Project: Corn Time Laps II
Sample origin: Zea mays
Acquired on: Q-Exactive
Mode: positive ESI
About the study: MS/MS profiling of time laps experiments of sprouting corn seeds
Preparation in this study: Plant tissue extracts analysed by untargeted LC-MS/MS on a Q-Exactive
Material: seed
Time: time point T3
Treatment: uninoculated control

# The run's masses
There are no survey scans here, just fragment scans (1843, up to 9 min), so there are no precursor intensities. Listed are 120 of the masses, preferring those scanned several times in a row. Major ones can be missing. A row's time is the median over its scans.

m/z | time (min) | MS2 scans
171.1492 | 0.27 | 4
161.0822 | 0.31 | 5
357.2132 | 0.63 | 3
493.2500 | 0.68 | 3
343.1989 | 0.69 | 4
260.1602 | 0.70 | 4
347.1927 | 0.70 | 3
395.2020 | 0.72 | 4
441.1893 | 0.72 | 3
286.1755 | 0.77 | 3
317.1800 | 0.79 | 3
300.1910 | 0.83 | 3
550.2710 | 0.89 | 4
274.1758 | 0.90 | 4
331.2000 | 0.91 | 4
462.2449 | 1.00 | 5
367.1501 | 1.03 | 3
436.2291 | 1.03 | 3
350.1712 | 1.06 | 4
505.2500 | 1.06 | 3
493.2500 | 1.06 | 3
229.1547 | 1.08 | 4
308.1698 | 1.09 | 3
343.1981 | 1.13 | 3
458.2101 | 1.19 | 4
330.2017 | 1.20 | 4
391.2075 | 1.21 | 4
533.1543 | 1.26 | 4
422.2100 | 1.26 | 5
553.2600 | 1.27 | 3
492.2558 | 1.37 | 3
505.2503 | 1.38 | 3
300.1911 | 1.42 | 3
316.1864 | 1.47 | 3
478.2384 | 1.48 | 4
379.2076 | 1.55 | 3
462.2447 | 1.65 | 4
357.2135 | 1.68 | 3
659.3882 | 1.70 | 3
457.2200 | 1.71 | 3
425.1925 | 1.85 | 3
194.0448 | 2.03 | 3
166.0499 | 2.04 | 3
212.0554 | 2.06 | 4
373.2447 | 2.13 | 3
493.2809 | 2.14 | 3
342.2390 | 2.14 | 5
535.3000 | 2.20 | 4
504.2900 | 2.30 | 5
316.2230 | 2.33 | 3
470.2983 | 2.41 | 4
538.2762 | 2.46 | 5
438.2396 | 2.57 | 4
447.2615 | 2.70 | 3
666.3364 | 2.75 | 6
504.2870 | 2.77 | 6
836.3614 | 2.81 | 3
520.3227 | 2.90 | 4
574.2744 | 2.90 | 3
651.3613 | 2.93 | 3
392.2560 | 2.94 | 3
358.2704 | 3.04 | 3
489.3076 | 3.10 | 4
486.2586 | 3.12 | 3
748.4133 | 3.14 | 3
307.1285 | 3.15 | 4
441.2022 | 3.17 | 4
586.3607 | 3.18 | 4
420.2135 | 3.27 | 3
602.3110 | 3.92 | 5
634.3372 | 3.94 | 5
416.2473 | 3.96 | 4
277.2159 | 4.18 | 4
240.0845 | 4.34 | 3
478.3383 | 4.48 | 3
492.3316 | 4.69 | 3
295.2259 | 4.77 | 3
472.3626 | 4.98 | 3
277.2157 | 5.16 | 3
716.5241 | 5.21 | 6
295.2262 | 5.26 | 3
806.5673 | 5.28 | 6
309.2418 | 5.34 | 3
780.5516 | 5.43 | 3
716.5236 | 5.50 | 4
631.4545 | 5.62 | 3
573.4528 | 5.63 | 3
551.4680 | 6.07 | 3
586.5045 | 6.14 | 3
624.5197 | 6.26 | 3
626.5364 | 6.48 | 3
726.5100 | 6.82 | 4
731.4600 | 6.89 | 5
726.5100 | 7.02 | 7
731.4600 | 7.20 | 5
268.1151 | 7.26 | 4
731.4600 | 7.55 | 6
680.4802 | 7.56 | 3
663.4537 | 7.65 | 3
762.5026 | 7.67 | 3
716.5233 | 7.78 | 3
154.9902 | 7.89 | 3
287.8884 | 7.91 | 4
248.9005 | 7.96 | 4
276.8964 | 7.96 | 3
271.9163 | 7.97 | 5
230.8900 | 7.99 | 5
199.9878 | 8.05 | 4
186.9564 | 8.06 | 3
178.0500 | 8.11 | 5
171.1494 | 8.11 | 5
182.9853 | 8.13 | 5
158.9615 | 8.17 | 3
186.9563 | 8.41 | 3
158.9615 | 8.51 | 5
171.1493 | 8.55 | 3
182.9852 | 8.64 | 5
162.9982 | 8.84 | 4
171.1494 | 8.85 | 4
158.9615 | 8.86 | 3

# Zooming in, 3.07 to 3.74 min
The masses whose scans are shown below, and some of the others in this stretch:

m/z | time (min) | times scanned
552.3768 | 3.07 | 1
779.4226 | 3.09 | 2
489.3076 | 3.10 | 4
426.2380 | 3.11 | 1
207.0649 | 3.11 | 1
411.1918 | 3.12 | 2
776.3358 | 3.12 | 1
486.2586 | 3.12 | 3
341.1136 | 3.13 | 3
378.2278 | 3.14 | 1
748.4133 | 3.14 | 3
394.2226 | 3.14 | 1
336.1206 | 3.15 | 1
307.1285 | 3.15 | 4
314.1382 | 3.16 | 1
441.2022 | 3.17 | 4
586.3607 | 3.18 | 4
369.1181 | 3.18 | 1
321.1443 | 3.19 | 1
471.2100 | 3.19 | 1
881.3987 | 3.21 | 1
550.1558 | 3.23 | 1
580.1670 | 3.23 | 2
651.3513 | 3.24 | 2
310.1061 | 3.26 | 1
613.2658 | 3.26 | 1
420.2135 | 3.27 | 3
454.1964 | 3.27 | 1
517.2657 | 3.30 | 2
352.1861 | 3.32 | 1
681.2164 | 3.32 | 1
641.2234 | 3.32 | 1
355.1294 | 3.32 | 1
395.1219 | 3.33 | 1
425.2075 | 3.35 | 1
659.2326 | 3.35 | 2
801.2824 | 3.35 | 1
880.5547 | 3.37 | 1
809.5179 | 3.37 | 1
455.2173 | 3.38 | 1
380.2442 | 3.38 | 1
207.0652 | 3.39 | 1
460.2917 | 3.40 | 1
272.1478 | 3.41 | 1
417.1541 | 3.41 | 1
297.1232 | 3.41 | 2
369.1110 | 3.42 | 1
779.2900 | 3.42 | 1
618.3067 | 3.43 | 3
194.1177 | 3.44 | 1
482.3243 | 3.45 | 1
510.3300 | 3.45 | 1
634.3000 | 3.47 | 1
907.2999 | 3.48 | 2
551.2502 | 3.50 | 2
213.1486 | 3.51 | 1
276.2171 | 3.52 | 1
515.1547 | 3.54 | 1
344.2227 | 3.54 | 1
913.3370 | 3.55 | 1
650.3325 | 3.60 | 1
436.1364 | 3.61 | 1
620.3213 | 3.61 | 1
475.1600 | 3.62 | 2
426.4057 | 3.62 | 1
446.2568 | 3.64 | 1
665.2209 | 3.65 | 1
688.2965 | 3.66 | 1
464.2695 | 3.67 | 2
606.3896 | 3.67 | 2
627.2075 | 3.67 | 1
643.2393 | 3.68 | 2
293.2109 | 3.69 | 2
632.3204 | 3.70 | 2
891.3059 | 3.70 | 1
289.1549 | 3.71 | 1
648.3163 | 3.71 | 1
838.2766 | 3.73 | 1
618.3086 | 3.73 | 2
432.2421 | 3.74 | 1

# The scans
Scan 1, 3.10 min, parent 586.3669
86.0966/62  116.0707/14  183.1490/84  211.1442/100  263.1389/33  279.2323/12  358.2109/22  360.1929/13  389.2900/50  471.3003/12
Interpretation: Low-mass fragments fit 116.0707 C5H10NO2+, 86.0966 C5H12N+. Commonly read as 86.0966 (leucine or isoleucine immonium), though other structures fit.

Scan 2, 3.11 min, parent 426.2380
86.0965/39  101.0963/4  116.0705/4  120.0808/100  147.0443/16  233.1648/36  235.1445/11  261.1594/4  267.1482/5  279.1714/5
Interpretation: Ion C24H32N3O4+, likely [M+H]+ of C24H31N3O4; structure open. Confidence 0.98.
Ranked candidates for C24H31N3O4 [M+H]+: Phe-Leu-Phe, CC(C)CC(NC(=O)C(N)Cc1ccccc1)C(=O)NC(Cc1ccccc1)C(=O)O (0.25); Leu-Phe-Phe, CC(C)CC(N)C(=O)NC(Cc1ccccc1)C(=O)NC(Cc1ccccc1)C(=O)O (0.14); Phe-Phe-Leu, CC(C)CC(NC(=O)C(Cc1ccccc1)NC(=O)C(N)Cc1ccccc1)C(=O)O (0.04); Phe-Ile-Phe, CCC(C)C(NC(=O)C(N)Cc1ccccc1)C(=O)NC(Cc1ccccc1)C(=O)O (0.03); not listed (0.54)
Peaks: 279.1714 = C15H23N2O3+; 267.1482 = C17H19N2O+; 261.1594 = C15H21N2O2+; 235.1445 = C13H19N2O2+; 233.1648 = C14H21N2O+; 147.0443 = C9H7O2+; 120.0808 = C8H10N+; 101.0963 = C6H13O+; 86.0965 = C5H12N+

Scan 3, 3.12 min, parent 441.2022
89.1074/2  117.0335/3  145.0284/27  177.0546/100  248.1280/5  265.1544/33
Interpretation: [M+H]+ of C24H28N2O6. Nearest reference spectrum Diferuloyl putrescine, COc1cc(C=CC(=O)NCCCCNC(=O)C=Cc2ccc(O)c(OC)c2)ccc1O; the fit is partial, so an isomer is as likely.
Peaks: 265.1544 = C14H21N2O3+; 248.1280 = C14H18NO3+; 177.0546 = C10H9O3+; 145.0284 = C9H5O2+; 117.0335 = C8H5O+

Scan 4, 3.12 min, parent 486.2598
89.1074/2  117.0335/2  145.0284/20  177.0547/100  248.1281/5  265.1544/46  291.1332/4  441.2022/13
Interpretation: Precursor loses C2H7N to 441.2022. Formula candidates: C26H36N3O6+, score 0.20.

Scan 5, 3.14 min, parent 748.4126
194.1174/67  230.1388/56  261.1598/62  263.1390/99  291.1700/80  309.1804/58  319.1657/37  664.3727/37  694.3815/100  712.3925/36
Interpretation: Precursor loses 2 H2O to 712.3925, 3 H2O to 694.3815.

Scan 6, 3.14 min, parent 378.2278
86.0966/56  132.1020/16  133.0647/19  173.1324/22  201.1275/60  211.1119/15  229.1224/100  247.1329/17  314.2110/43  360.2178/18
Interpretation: Ion C21H32NO5+, likely [M+H]+ of C21H31NO5; structure open. Confidence 0.93.
Peaks: 360.2178 = C21H30NO4+ (loss of H2O); 314.2110 = C20H28NO2+ (loss of CH2O2 + H2O); 247.1329 = C15H19O3+; 229.1224 = C15H17O2+; 201.1275 = C14H17O+; 173.1324 = C13H17+; 133.0647 = C9H9O+; 132.1020 = C6H14NO2+; 86.0966 = C5H12N+

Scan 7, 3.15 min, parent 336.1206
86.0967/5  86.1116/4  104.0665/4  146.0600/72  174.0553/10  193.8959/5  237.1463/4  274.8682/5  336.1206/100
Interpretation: [M+Na]+ of C18H19NO4, probably feruloyltyramine, COc1cc(C=CC(=O)NCCc2ccc(O)cc2)ccc1O. This ion alone may not settle the call. Confidence 0.86.
Peaks: 336.1206 = C18H19NNaO4+ (precursor); 174.0553 = C10H8NO2+; 146.0600 = C9H8NO+; 86.0967 = C5H12N+

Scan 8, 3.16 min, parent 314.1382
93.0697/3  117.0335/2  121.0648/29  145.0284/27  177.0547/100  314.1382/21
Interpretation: Comes out with scan 7, and the two masses fit one molecule, C18H19NO4, as [M+Na]+ there and [M+H]+ here. Level 2: feruloyltyramine | C18H19NO4 | [M+H]+ | COc1cc(C=CC(=O)NCCc2ccc(O)cc2)ccc1O No standard was run, so an isomer is possible.
Peaks: 314.1382 = C18H20NO4+ (precursor); 177.0547 = C10H9O3+ feruloyl acylium; 145.0284 = C9H5O2+; 121.0648 = C8H9O+ from *CCc1ccc(O)cc1; 117.0335 = C8H5O+; 93.0697 = C7H9+

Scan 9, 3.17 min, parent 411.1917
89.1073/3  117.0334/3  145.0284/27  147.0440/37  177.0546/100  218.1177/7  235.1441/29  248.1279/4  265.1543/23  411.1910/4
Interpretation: [M+H]+ of C23H26N2O5, probably COc1cc(C=CC(=O)NCCCCNC(=O)C=Cc2ccc(O)cc2)ccc1O. Confidence 0.73.
Ranked candidates for C23H26N2O5 [M+H]+: COc1cc(C=CC(=O)NCCCCNC(=O)C=Cc2ccc(O)cc2)ccc1O (0.73); Coumaroyl feruloylputrescine, COc1cc(C=CC(=O)N(CCCCN)C(=O)C=Cc2ccc(O)cc2)ccc1O (0.04); not listed (0.23)
Peaks: 411.1910 = C23H27N2O5+ (precursor); 265.1543 = C14H21N2O3+; 235.1441 = C13H19N2O2+ from *NCCCCNC(=O)C=Cc1ccc(O)cc1; 218.1177 = C13H16NO2+ from *CCCCNC(=O)C=Cc1ccc(O)cc1; 177.0546 = C10H9O3+ feruloyl acylium; 147.0440 = C9H7O2+ coumaroyl acylium; 145.0284 = C9H5O2+

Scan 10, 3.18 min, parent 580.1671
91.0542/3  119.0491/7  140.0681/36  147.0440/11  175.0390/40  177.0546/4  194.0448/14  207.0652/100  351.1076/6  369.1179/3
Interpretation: Ion C26H30NO14+, likely [M+H]+ of C26H29NO14; structure open. Confidence 0.75.
Peaks: 351.1076 = C17H19O8+; 207.0652 = C11H11O4+; 194.0448 = C9H8NO4+; 177.0546 = C10H9O3+; 175.0390 = C10H7O3+; 147.0440 = C9H7O2+; 119.0491 = C8H7O+

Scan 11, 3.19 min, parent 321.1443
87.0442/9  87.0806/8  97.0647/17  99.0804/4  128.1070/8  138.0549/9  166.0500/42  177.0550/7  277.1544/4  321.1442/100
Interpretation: Formula candidates: C16H21N2O5+, score 0.61. The first would be C16H20N2O5 as [M+H]+. If C16H21N2O5+: assigned ions: 277.1544 C15H21N2O3+, 177.0550 C10H9O3+, 166.0500 C8H8NO3+, 138.0549 C7H8NO2+, 128.1070 C7H14NO+, 99.0804 C6H11O+, 97.0647 C6H9O+, 87.0806 C5H11O+, 87.0442 C4H7O2+.

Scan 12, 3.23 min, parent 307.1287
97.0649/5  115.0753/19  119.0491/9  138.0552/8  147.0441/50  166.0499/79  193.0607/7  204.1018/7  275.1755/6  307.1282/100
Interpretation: Best ion formula, uncertain: C15H19N2O5+. Confidence 0.51.
Peaks: 307.1282 = C15H19N2O5+ (precursor); 204.1018 = C12H14NO2+; 193.0607 = C9H9N2O3+; 166.0499 = C8H8NO3+; 147.0441 = C9H7O2+; 138.0552 = C7H8NO2+; 119.0491 = C8H7O+; 115.0753 = C6H11O2+; 97.0649 = C6H9O+

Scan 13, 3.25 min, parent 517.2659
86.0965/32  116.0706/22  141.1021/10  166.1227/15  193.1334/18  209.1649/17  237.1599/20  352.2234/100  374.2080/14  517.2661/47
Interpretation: Low-mass fragments fit 116.0706 C5H10NO2+, 86.0965 C5H12N+. Commonly read as 86.0965 (leucine or isoleucine immonium), though other structures fit.

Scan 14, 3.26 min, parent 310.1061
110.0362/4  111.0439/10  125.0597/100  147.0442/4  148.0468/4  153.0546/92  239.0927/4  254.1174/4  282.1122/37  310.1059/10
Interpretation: Precursor loses CO to 282.1122. Formula candidates: C18H16NO4+, score 0.58. If C18H16NO4+: fragment formulas: 282.1122 C17H16NO3+, 153.0546 C8H9O3+, 125.0597 C7H9O2+, 111.0439 C6H7O2+.

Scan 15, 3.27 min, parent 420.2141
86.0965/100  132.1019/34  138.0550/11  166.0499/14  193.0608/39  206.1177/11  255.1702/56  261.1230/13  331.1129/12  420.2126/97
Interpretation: Best ion formula, uncertain: C21H30N3O6+. Confidence 0.51.
Peaks: 420.2126 = C21H30N3O6+ (precursor); 261.1230 = C14H17N2O3+; 255.1702 = C13H23N2O3+; 206.1177 = C12H16NO2+; 193.0608 = C9H9N2O3+; 166.0499 = C8H8NO3+; 138.0550 = C7H8NO2+; 132.1019 = C6H14NO2+; 86.0965 = C5H12N+

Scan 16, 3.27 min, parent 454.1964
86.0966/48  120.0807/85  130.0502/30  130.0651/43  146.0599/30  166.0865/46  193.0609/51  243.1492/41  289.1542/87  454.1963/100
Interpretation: Best ion formula, uncertain: C24H28N3O6+. Confidence 0.66.
Peaks: 454.1963 = C24H28N3O6+ (precursor); 289.1542 = C16H21N2O3+; 243.1492 = C15H19N2O+; 193.0609 = C9H9N2O3+; 166.0865 = C9H12NO2+; 146.0599 = C9H8NO+; 130.0651 = C9H8N+; 130.0502 = C5H8NO3+; 120.0807 = C8H10N+; 86.0966 = C5H12N+

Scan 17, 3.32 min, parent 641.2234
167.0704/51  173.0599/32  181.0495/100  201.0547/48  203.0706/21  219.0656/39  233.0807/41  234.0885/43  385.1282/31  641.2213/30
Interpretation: Ion C33H37O13+, likely [M+H]+ of C33H36O13; structure open. Confidence 0.78.
Peaks: 641.2213 = C33H37O13+ (precursor); 385.1282 = C21H21O7+; 234.0885 = C13H14O4+•; 233.0807 = C13H13O4+; 219.0656 = C12H11O4+; 203.0706 = C12H11O3+; 201.0547 = C12H9O3+; 181.0495 = C9H9O4+; 173.0599 = C11H9O2+; 167.0704 = C9H11O3+

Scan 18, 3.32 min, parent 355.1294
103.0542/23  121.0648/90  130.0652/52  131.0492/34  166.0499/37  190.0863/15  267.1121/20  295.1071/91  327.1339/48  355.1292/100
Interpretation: Best ion formula, uncertain: C19H19N2O5+. Confidence 0.51.
Peaks: 355.1292 = C19H19N2O5+ (precursor); 327.1339 = C18H19N2O4+ (loss of CO); 295.1071 = C17H15N2O3+ (loss of C2H4O2); 267.1121 = C16H15N2O2+ (loss of C3H4O3); 190.0863 = C11H12NO2+; 166.0499 = C8H8NO3+; 131.0492 = C9H7O+; 130.0652 = C9H8N+; 121.0648 = C8H9O+; 103.0542 = C8H7+

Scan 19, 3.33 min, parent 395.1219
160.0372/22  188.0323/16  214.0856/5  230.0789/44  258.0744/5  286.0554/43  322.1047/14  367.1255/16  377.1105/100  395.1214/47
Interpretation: Precursor loses H2O to 377.1105. Formula candidates: C14H24N2O9P+, score 0.22; C19H20N2NaO6+, score 0.18.

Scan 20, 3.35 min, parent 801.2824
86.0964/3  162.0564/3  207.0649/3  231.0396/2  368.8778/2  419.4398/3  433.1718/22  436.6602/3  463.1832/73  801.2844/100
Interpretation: Ion C40H46N2NaO14+, likely [M+Na]+ of C40H46N2O14; structure open. This ion alone may not settle the call. Confidence 0.75.
Peaks: 801.2844 = C40H46N2NaO14+ (precursor); 86.0964 = C5H12N+

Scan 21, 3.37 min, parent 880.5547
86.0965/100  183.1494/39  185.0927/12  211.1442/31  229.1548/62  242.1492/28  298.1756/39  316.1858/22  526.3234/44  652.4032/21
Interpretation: Best ion formula, uncertain: C42H74N9O11+. Confidence 0.57.
Peaks: 298.1756 = C14H24N3O4+; 242.1492 = C11H20N3O3+; 229.1548 = C11H21N2O3+; 211.1442 = C11H19N2O2+; 185.0927 = C8H13N2O3+; 183.1494 = C10H19N2O+; 86.0965 = C5H12N+

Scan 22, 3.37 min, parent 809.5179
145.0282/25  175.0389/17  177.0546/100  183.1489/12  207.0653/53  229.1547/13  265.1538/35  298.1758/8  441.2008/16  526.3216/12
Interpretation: Best ion formula, uncertain: C39H69N8O10+. Confidence 0.56.
Peaks: 298.1758 = C14H24N3O4+; 265.1538 = C14H21N2O3+; 229.1547 = C11H21N2O3+; 207.0653 = C11H11O4+; 183.1489 = C10H19N2O+; 177.0546 = C10H9O3+; 175.0389 = C10H7O3+; 145.0282 = C9H5O2+

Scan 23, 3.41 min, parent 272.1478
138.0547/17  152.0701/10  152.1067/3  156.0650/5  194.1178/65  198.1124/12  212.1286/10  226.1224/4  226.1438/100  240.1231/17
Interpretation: Formula candidates: C13H22NO5+, score 0.72. The first would be C13H21NO5 as [M+H]+. If C13H22NO5+: assigned ions: 240.1231 C12H18NO4+, 226.1438 C12H20NO3+, 212.1286 C11H18NO3+, 198.1124 C10H16NO3+, 194.1178 C11H16NO2+, 156.0650 C7H10NO3+, 152.0701 C8H10NO2+, 138.0547 C7H8NO2+.

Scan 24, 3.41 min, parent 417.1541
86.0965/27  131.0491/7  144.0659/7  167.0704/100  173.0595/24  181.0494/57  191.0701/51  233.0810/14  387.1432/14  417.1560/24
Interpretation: Precursor loses CH2O to 387.1432. Low-mass fragments fit 144.0659 C6H10NO3+, 86.0965 C5H12N+. Commonly read as 86.0965 (leucine or isoleucine immonium), though other structures fit.

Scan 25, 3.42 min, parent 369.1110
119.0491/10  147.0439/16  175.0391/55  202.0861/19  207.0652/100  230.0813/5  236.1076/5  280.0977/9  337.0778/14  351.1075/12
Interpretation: Formula candidates: C16H21N2O6S+, score 0.35; C19H18ClN4O2+, score 0.18.

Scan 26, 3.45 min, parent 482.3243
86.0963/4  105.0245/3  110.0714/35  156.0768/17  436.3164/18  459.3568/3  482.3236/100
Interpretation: Ion C25H44N3O6+, likely [M+H]+ of C25H43N3O6; structure open. Confidence 0.70.
Peaks: 482.3236 = C25H44N3O6+ (precursor); 436.3164 = C24H42N3O4+ (loss of CH2O2); 156.0768 = C6H10N3O2+; 110.0714 = C5H8N3+; 86.0963 = C5H12N+

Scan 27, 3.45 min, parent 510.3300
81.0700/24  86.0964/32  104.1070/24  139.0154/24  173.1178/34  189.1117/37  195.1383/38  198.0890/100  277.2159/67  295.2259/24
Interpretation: Low-mass fragments fit 173.1178 C9H17O3+, 104.1070 C5H14NO+, 86.0964 C5H12N+, 81.0700 C6H9+. Commonly read as 104.1070 (choline), 86.0964 (leucine or isoleucine immonium), though other structures fit.

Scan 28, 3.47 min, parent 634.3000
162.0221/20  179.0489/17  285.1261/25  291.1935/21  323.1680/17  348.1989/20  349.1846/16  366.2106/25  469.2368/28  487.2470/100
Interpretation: Ion C28H48N3O11S+, likely [M+H]+ of C28H47N3O11S; structure open. Confidence 0.73.
Ranked candidates for C28H47N3O11S [M+H]+: CCCCCC(O)C=CC1C(SCC(NC(=O)CCC(N)C(=O)O)C(=O)NCC(=O)O)CC(O)C1CC(O)CCC(=O)O (in silico) (0.15); not listed (0.85)
Peaks: 348.1989 = C20H30NO2S+; 323.1680 = C18H27O3S+; 291.1935 = C16H25N3O2+•; 162.0221 = C5H8NO3S+

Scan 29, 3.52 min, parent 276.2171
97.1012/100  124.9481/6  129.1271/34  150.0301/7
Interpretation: Best ion formula, uncertain: C14H30NO4+. Confidence 0.83.
Peaks: 129.1271 = C8H17O+; 97.1012 = C7H13+

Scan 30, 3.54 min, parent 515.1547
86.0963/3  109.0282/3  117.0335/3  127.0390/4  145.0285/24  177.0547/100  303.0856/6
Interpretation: Ion C26H27O11+, likely [M+H]+ of C26H26O11; structure open. Confidence 0.71. Likely class: Cinnamic acids and derivatives.
Ranked candidates for C26H28O12 [M+H-H2O]+: COc1cc(C=CC(=O)OC2C(O)C(O)C(O)C(OC(=O)C=Cc3ccc(O)c(OC)c3)C2O)ccc1O (0.09); COc1cc(C=CC(=O)OC2C(O)C(O)C(OC(=O)C=Cc3ccc(O)c(OC)c3)C(O)C2O)ccc1O (0.06); not listed (0.85)
Peaks: 303.0856 = C16H15O6+; 177.0547 = C10H9O3+; 145.0285 = C9H5O2+

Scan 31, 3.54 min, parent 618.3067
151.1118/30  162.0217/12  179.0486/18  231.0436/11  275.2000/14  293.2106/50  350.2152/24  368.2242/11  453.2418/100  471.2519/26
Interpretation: Ion C28H48N3O10S+, likely [M+H]+ of C28H47N3O10S; structure open. Confidence 0.82.
Ranked candidates for C28H47N3O10S [M+H]+: CCCCCC(O)C(C=CC(=O)CCCCCCCC(=O)O)SCC(NC(=O)CCC(N)C(=O)O)C(=O)NCC(=O)O (in silico) (0.11); not listed (0.89)
Peaks: 368.2242 = C20H34NO3S+; 350.2152 = C20H32NO2S+; 293.2106 = C18H29O3+; 275.2000 = C18H27O2+; 162.0217 = C5H8NO3S+; 151.1118 = C10H15O+

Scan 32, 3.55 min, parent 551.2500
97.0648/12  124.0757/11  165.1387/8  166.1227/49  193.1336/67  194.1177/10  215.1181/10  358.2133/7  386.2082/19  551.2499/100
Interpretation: Best ion formula, uncertain: C29H35N4O7+. Confidence 0.51.
Peaks: 551.2499 = C29H35N4O7+ (precursor); 386.2082 = C21H28N3O4+; 358.2133 = C20H28N3O3+; 215.1181 = C13H15N2O+; 194.1177 = C11H16NO2+; 193.1336 = C11H17N2O+; 166.1227 = C10H16NO+; 165.1387 = C10H17N2+; 124.0757 = C7H10NO+; 97.0648 = C6H9O+

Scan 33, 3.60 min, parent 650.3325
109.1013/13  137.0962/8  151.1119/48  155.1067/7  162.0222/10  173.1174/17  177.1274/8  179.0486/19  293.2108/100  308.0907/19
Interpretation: Best ion formula, uncertain: C29H52N3O11S+. This ion alone may not settle the call. Confidence 0.60.
Peaks: 293.2108 = C18H29O3+; 177.1274 = C12H17O+; 173.1174 = C9H17O3+; 162.0222 = C5H8NO3S+; 155.1067 = C9H15O2+; 151.1119 = C10H15O+; 137.0962 = C9H13O+; 109.1013 = C8H13+

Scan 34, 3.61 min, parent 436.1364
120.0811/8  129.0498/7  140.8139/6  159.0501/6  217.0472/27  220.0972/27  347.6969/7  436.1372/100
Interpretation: [M+Na]+ of C22H23NO7; best candidate, uncertain: Noscapine, COc1ccc2c(c1OC)C(=O)OC2C1c2c(cc3c(c2OC)OCO3)CCN1C. Confidence 0.61.
Ranked candidates for C22H23NO7 [M+Na]+: Noscapine, COc1ccc2c(c1OC)C(=O)OC2C1c2c(cc3c(c2OC)OCO3)CCN1C (0.61); COc1ccc2c(c1OC)C(C1c3c(cc4c(c3OC)OCO4)CCN1C)OC2=O (0.11); not listed (0.28)
Peaks: 436.1372 = C22H23NNaO7+ (precursor); 220.0972 = C12H14NO3+; 217.0472 = C10H10NaO4+; 120.0811 = C8H10N+

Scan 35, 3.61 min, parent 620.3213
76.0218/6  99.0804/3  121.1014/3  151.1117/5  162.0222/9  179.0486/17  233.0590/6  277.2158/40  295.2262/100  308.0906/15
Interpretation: Best ion formula, uncertain: C28H50N3O10S+. Confidence 0.88.
Peaks: 295.2262 = C18H31O3+; 277.2158 = C18H29O2+; 162.0222 = C5H8NO3S+; 151.1117 = C10H15O+; 76.0218 = C2H6NS+

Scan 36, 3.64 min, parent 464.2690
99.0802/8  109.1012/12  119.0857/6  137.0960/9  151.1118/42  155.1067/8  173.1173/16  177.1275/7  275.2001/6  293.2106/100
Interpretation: Low-mass fragments fit 119.0857 C9H11+, 109.1012 C8H13+.

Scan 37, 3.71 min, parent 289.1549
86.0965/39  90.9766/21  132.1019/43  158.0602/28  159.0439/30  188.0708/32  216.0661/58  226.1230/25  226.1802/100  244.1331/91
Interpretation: Ion C16H21N2O3+, likely [M+H]+ of C16H20N2O3; structure open. Confidence 0.73.
Peaks: 244.1331 = C15H18NO2+ (loss of CH3NO); 226.1230 = C15H16NO+ (loss of CH5NO2); 216.0661 = C12H10NO3+ (loss of C4H11N); 188.0708 = C11H10NO2+; 159.0439 = C10H7O2+; 158.0602 = C10H8NO+; 132.1019 = C6H14NO2+; 86.0965 = C5H12N+

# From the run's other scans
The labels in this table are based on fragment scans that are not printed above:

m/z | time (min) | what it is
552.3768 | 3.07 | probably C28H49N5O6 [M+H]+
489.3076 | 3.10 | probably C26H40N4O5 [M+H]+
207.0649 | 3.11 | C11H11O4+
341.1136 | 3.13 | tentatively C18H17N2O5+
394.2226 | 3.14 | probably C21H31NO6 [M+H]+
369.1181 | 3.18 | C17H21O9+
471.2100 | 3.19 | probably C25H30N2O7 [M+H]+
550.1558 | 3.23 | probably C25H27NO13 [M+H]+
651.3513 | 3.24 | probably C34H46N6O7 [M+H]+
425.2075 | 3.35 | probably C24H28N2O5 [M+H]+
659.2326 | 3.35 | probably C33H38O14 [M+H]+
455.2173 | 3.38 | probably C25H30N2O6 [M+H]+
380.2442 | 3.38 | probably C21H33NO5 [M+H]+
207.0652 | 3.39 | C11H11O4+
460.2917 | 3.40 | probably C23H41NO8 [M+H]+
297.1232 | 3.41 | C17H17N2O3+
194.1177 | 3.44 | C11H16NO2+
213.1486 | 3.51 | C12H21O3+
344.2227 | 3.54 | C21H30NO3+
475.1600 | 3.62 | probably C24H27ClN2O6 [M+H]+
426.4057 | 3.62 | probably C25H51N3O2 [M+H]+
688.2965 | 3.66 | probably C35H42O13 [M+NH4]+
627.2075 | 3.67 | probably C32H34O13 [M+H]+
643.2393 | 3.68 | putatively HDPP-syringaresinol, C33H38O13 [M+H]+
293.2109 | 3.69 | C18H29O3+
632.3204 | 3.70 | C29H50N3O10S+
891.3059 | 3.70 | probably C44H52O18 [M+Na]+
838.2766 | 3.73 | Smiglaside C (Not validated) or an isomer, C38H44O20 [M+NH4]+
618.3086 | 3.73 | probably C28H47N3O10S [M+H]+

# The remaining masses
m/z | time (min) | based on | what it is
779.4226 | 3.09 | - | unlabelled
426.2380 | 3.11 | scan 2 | probably C24H31N3O4 [M+H]+
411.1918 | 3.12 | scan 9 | likely COc1cc(C=CC(=O)NCCCCNC(=O)C=Cc2ccc(O)cc2)ccc1O, C23H26N2O5 [M+H]+
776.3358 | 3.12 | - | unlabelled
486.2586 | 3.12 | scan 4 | unlabelled
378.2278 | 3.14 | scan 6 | probably C21H31NO5 [M+H]+
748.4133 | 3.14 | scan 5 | unlabelled
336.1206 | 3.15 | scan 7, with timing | probably [M+Na]+ of the molecule that gives 314.1382 (putatively feruloyltyramine)
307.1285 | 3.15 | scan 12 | tentatively C15H19N2O5+
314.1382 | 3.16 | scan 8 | putatively feruloyltyramine, C18H19NO4 [M+H]+
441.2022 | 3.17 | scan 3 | tentatively Diferuloyl putrescine or an isomer, C24H28N2O6 [M+H]+
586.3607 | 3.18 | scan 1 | unlabelled
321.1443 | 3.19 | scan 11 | unlabelled
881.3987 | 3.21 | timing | probably [2M+H]+ of the molecule that gives 441.2022 (tentatively Diferuloyl putrescine or an isomer)
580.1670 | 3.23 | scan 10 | probably C26H29NO14 [M+H]+
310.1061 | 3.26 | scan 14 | unlabelled
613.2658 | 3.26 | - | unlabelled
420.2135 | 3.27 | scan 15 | tentatively C21H30N3O6+
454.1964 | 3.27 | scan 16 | tentatively C24H28N3O6+
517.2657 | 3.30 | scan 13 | unlabelled
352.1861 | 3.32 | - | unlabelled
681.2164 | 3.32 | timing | probably [M+Na]+ of the molecule that gives 659.2326 (C33H38O14)
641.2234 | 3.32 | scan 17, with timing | probably [M+H-H2O]+ of the molecule that gives 659.2326 (C33H38O14)
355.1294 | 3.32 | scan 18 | tentatively C19H19N2O5+
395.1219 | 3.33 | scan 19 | unlabelled
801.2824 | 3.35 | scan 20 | probably C40H46N2O14 [M+Na]+
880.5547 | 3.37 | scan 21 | tentatively C42H74N9O11+
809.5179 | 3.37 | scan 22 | tentatively C39H69N8O10+
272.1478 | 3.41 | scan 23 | unlabelled
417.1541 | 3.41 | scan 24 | unlabelled
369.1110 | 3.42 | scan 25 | unlabelled
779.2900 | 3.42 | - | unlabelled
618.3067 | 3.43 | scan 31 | probably C28H47N3O10S [M+H]+
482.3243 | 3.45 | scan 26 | probably C25H43N3O6 [M+H]+
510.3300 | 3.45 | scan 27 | unlabelled
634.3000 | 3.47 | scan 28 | probably C28H47N3O11S [M+H]+
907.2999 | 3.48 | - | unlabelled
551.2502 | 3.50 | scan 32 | tentatively C29H35N4O7+
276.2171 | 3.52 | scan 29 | tentatively C14H30NO4+
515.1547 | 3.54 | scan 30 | probably C26H26O11 [M+H]+
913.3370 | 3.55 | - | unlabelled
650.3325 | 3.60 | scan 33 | tentatively C29H52N3O11S+
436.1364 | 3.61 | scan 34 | tentatively Noscapine, C22H23NO7 [M+Na]+
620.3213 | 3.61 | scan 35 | tentatively C28H50N3O10S+
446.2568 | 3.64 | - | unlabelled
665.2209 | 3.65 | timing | probably [M+Na]+ of the molecule that gives 643.2393 (putatively HDPP-syringaresinol)
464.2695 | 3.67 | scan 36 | unlabelled
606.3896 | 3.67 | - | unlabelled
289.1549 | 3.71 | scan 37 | probably C16H20N2O3 [M+H]+
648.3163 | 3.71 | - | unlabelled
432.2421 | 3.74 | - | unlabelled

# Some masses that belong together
- At 3.16 min, 2 masses probably come from one molecule, putatively feruloyltyramine (C18H19NO4): 314.1382 [M+H]+ and 336.1206 [M+Na]+.
- At 3.17 min, 2 masses probably come from one molecule, tentatively Diferuloyl putrescine or an isomer (C24H28N2O6): 441.2022 [M+H]+ and 881.3987 [2M+H]+.
- At 3.35 min, 3 masses probably come from one molecule, C33H38O14: 659.2326 [M+H]+, 681.2164 [M+Na]+ and 641.2234 [M+H-H2O]+.
- At 3.68 min, 2 masses probably come from one molecule, putatively HDPP-syringaresinol (C33H38O13): 643.2393 [M+H]+ and 665.2209 [M+Na]+.